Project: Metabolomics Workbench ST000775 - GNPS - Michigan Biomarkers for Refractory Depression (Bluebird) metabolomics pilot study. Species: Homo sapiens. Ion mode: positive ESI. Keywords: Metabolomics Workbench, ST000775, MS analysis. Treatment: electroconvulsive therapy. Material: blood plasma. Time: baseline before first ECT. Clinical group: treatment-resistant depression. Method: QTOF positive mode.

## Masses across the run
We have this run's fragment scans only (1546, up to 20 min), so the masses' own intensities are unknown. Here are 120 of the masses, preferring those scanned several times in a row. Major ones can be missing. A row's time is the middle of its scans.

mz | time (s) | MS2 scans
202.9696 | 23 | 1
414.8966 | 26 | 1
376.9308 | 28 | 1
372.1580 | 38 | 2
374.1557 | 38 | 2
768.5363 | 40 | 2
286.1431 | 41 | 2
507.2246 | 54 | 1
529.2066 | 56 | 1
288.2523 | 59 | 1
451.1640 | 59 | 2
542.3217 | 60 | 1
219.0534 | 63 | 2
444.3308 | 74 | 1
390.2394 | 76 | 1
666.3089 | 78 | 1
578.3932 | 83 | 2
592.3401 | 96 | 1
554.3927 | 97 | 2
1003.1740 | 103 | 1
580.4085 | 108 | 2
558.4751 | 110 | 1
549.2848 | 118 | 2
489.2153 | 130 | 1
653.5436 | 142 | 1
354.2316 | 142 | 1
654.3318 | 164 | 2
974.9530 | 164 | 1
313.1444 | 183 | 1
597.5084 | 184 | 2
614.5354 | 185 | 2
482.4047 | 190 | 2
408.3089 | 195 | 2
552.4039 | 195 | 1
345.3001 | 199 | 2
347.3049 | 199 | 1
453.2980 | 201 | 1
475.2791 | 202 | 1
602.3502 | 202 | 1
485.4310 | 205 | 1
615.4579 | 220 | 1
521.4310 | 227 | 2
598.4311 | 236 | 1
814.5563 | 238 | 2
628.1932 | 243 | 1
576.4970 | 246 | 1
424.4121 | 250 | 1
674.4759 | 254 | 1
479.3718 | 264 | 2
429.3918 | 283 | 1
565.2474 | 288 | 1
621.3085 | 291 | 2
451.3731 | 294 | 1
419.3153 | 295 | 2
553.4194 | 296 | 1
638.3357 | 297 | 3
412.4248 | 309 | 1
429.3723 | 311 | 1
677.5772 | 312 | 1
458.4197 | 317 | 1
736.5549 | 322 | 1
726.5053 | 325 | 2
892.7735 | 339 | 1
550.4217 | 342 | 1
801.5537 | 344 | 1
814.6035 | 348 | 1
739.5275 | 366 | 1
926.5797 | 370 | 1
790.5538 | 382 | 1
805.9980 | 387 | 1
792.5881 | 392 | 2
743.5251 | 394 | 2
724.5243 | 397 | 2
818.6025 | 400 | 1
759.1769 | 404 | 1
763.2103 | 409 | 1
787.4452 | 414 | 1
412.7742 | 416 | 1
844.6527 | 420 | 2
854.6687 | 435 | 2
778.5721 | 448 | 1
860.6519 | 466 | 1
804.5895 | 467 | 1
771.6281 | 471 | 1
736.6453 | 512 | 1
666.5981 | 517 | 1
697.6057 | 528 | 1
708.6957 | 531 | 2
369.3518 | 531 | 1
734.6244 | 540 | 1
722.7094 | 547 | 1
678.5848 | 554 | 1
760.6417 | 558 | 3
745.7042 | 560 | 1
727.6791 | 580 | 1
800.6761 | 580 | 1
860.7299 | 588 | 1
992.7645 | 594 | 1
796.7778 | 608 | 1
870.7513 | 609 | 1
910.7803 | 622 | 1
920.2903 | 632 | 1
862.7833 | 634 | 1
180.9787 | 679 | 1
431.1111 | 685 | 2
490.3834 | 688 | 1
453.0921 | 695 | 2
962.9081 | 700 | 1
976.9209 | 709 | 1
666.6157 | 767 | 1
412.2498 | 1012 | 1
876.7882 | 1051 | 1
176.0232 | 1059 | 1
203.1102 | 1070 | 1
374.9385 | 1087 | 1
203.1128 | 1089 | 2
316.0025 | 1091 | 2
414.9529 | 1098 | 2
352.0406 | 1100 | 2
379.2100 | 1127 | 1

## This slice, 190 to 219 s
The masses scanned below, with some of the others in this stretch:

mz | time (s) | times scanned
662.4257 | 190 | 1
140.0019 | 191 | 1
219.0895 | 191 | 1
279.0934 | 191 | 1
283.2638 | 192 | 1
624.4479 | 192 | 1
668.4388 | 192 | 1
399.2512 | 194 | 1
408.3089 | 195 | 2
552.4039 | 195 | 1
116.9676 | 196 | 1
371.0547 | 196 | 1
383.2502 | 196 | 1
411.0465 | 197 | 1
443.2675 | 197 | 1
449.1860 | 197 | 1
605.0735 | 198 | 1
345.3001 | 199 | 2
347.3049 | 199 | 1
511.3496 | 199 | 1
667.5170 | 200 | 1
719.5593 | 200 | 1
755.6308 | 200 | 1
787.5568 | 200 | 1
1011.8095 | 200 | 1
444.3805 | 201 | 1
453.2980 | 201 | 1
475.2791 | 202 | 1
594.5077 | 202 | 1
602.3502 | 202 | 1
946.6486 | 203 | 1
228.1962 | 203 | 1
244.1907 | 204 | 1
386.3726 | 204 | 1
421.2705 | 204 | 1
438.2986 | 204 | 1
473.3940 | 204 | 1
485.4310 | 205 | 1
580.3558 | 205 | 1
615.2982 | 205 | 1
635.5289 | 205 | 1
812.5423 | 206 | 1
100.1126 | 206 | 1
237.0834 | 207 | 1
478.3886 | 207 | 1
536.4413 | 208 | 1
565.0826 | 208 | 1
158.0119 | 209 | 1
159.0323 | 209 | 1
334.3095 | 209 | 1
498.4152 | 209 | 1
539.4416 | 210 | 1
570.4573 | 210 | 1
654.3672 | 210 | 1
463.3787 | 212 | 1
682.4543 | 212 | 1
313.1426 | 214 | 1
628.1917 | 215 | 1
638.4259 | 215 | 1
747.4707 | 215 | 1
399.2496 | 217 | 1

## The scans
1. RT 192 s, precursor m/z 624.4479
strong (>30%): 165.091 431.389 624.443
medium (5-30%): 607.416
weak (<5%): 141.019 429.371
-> Assigned product ions: 431.389 C29H51O2+, 165.091 C10H13O2+. C35H62NO8+; most likely C35H58O8 as [M+NH4]+. No structure assigned. Likely class: Prenol lipids.
Possible structures for C35H58O8 [M+NH4]+ (probability):
  Cc1c(C)c2c(c(C)c1OC1OC(C(=O)O)C(O)C(O)C1O)CCC(C)(CCCC(C)CCCC(C)CCCC(C)C)O2 (in silico): 0.23
  not listed: 0.77

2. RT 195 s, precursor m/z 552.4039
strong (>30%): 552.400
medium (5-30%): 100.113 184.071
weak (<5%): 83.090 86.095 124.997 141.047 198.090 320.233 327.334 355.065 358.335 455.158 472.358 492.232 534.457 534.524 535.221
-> Fragments: 472.358 C26H51NO4P+, 100.113 C6H14N+. Ion formula probably C28H59NO7P+.

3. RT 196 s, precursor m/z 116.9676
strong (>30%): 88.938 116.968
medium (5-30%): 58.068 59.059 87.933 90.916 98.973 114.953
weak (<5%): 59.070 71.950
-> Likely inorganic or metal-containing ion.

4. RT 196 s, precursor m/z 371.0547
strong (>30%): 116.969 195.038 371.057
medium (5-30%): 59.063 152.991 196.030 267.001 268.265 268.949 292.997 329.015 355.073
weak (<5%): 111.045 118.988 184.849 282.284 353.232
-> Likely metal adduct ion. A better scan would help confirm this.

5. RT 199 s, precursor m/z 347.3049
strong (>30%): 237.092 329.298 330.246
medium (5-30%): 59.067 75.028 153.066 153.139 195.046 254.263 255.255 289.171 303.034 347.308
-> Neutral losses: H2O to 329.298. Fragments with one fitting formula: 153.139 C9H17N2+. No formula scored well. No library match.

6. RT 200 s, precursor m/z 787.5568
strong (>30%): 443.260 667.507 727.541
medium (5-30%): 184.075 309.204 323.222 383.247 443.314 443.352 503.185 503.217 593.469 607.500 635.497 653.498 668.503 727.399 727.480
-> Neutral losses: C2H4O2 to 727.541, C6H12O6 to 607.500. No formula scored well. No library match.

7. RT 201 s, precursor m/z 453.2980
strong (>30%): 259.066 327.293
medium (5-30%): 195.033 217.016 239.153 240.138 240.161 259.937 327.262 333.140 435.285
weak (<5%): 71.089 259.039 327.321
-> Ion formula probably C22H46O7P+. A better scan would help confirm this. Much of the strong signal is not assigned to this ion.

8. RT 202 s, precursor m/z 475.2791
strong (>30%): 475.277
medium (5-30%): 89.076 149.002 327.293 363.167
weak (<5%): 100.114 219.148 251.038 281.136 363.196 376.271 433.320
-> Ion formula probably C22H45NaO7P+. This ion alone may not settle the call.

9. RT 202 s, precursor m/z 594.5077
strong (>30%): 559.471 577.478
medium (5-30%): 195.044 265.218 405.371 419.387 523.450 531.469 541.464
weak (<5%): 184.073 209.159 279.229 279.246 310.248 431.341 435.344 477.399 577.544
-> Neutral losses: H2O + NH3 to 559.471. C36H68NO5+; most likely C36H64O5 as [M+NH4]+. No structure assigned.

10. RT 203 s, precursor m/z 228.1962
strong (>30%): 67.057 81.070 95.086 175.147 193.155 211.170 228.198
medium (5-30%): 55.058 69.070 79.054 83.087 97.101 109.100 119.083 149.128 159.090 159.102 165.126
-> Neutral losses: NH3 to 211.170. Fragments with one fitting formula: 97.101 C7H13+, 95.086 C7H11+, 83.087 C6H11+, 81.070 C6H9+, 69.070 C5H9+. No formula scored well. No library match.

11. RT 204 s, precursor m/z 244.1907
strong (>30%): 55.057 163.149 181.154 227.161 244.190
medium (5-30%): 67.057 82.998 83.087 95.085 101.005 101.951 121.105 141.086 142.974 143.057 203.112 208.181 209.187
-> The ion is C13H26NO3+. A better scan would help confirm this.

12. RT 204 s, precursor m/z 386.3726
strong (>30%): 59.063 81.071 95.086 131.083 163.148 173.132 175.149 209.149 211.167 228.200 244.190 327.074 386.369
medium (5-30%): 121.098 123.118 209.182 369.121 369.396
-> Fragments with one fitting formula: 95.086 C7H11+, 81.071 C6H9+. No formula scored well. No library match.

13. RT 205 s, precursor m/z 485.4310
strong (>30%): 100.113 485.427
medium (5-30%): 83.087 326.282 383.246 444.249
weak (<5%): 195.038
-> Fragments with one fitting formula: 100.113 C6H14N+, 83.087 C6H11+. Ranked ion formulas (unconfirmed): C28H57N2O4+, score 0.49. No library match.

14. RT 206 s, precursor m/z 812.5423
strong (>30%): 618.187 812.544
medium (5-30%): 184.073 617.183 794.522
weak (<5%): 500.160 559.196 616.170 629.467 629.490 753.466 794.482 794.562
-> The ion is C44H79NO10P+.

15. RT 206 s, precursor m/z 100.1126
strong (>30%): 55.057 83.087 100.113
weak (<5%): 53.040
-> Neutral losses: NH3 to 83.087. The ion is C6H14N+.

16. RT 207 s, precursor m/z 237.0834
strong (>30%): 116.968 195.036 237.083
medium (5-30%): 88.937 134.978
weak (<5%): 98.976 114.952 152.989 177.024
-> Likely inorganic or metal-containing ion.

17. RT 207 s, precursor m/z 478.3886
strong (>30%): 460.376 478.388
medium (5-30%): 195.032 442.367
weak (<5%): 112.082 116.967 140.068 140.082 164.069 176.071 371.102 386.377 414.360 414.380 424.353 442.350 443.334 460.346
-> Fragment formulas: 460.376 C29H50NO3+, 442.367 C29H48NO2+, 176.071 C10H10NO2+. The ion is C29H52NO4+.

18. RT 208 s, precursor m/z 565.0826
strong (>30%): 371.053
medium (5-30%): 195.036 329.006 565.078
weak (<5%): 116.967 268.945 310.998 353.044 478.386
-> Ranked ion formulas (unconfirmed): C16H27N2O16P2+, score 0.16. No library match.

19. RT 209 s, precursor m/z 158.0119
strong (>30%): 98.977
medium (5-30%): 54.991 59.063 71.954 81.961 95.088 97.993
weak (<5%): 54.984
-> Likely inorganic or metal-containing ion.

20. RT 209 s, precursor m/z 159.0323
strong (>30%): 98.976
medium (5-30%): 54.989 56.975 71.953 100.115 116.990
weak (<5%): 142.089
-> Likely inorganic or metal-containing ion.

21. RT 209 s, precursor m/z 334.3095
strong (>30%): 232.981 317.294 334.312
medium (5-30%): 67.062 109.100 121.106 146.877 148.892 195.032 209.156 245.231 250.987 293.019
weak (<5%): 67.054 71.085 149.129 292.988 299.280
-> The ion is C22H40NO+. A better scan would help confirm this. Much of the strong signal is not assigned to this ion.

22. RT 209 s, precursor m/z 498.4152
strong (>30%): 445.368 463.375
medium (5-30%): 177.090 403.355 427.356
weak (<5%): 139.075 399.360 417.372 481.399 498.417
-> Fragment formulas: 445.368 C29H49O3+, 177.090 C11H13O2+. C29H56NO5+; most likely C29H52O5 as [M+NH4]+. No structure assigned.

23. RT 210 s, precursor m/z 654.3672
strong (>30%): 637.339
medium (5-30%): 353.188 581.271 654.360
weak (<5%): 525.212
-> Ranked ion formulas (unconfirmed): C34H53N3NaO8+, score 0.26; C41H47F3N3O+, score 0.09. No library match.

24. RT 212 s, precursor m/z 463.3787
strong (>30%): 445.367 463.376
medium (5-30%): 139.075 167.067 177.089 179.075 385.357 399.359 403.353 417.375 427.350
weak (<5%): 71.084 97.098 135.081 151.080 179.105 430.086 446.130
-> Comes out with scan 22, and together they fit one molecule, C29H52O5, as [M+NH4]+ there and [M+H-H2O]+ here. So this ion is probably C29H51O4+.
Possible structures for C29H50O4 [M+H]+ (probability):
  CC1=C(C)C(=O)C2(CCC(C)(O)CCCC(C)CCCC(C)CCCC(C)C)OC2(C)C1=O: 0.11
  Alpha-Tocospiro A, CC(=O)C1(O)C(C)=C(C)C(=O)C12CCC(C)(CCCC(C)CCCC(C)CCCC(C)C)O2: 0.10
  CC1=C(CCC(C)(O)CCCC(C)CCCC(C)CCCC(C)C)C(=O)C2(C)OC2(C)C1=O: 0.10
  CC(=O)C12OC(C)(CCCC(C)CCCC(C)CCCC(C)C)CCC1(O)C(=O)C(C)=C2C: 0.05
  CC1=C2CCC(C)(CCCC(C)CCCC(C)CCCC(C)C)OC23OC3(C)C(C)(O)C1=O: 0.03
  not listed: 0.61

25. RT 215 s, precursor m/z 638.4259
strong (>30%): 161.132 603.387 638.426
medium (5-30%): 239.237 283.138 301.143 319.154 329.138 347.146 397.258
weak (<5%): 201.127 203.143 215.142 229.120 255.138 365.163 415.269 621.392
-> C35H60NO9+; most likely C35H56O9 as [M+NH4]+. No structure assigned.

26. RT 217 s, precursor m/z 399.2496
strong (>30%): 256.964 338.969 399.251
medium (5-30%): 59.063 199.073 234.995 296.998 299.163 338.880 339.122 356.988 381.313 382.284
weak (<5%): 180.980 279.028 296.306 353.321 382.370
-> Ion formula probably C18H40O7P+.

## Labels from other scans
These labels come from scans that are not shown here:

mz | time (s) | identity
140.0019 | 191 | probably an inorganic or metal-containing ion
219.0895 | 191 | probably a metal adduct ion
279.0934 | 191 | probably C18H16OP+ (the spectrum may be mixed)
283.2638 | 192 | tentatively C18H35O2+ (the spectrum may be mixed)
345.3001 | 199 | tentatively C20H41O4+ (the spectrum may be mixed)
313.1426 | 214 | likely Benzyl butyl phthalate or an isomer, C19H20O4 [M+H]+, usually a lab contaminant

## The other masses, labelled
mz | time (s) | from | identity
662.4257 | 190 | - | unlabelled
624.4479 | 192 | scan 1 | probably C35H58O8 [M+NH4]+
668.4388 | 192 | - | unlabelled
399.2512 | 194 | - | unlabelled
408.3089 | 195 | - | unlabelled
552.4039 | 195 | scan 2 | tentatively C28H59NO7P+
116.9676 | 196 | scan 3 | probably an inorganic or metal-containing ion
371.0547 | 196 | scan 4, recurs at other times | probably a metal adduct ion (perhaps background, or a peak's tail)
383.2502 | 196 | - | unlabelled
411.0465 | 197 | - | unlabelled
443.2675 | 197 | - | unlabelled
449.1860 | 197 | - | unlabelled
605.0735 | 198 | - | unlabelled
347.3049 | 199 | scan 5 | unlabelled
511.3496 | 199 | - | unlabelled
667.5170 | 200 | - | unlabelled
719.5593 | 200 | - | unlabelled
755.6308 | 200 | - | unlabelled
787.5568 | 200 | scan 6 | unlabelled
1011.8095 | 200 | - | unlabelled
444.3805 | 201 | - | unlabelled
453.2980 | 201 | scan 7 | tentatively C22H46O7P+ (the spectrum may be mixed)
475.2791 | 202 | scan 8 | tentatively C22H45NaO7P+
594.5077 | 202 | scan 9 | probably C36H64O5 [M+NH4]+
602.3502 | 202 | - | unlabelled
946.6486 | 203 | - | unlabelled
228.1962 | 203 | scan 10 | unlabelled
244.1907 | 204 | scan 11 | probably C13H26NO3+
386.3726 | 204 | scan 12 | unlabelled
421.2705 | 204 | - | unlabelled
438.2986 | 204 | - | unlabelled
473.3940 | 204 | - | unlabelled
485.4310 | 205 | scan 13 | unlabelled
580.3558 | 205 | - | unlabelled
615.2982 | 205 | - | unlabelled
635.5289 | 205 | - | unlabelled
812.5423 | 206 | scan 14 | probably C44H79NO10P+
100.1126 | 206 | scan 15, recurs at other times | probably C6H14N+ (perhaps background, or a peak's tail)
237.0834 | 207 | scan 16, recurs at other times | probably an inorganic or metal-containing ion (perhaps background, or a peak's tail)
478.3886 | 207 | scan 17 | C29H52NO4+
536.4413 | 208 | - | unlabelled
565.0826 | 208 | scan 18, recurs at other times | unlabelled (perhaps background, or a peak's tail)
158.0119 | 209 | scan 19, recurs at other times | probably an inorganic or metal-containing ion (perhaps background, or a peak's tail)
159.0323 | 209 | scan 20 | probably an inorganic or metal-containing ion
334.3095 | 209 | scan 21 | probably C22H40NO+ (the spectrum may be mixed)
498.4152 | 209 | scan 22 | probably C29H52O5 [M+NH4]+
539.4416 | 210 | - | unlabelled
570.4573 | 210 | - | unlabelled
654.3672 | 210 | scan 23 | unlabelled
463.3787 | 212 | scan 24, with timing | probably [M+H-H2O]+ of the molecule that gives 498.4152 (C29H52O5)
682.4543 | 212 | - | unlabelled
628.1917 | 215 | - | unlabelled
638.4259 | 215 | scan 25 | probably C35H56O9 [M+NH4]+
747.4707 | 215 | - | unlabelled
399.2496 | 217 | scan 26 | tentatively C18H40O7P+

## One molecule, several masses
- At 209 s, 2 masses probably come from one molecule, C29H52O5: 498.4152 [M+NH4]+ and 463.3787 [M+H-H2O]+.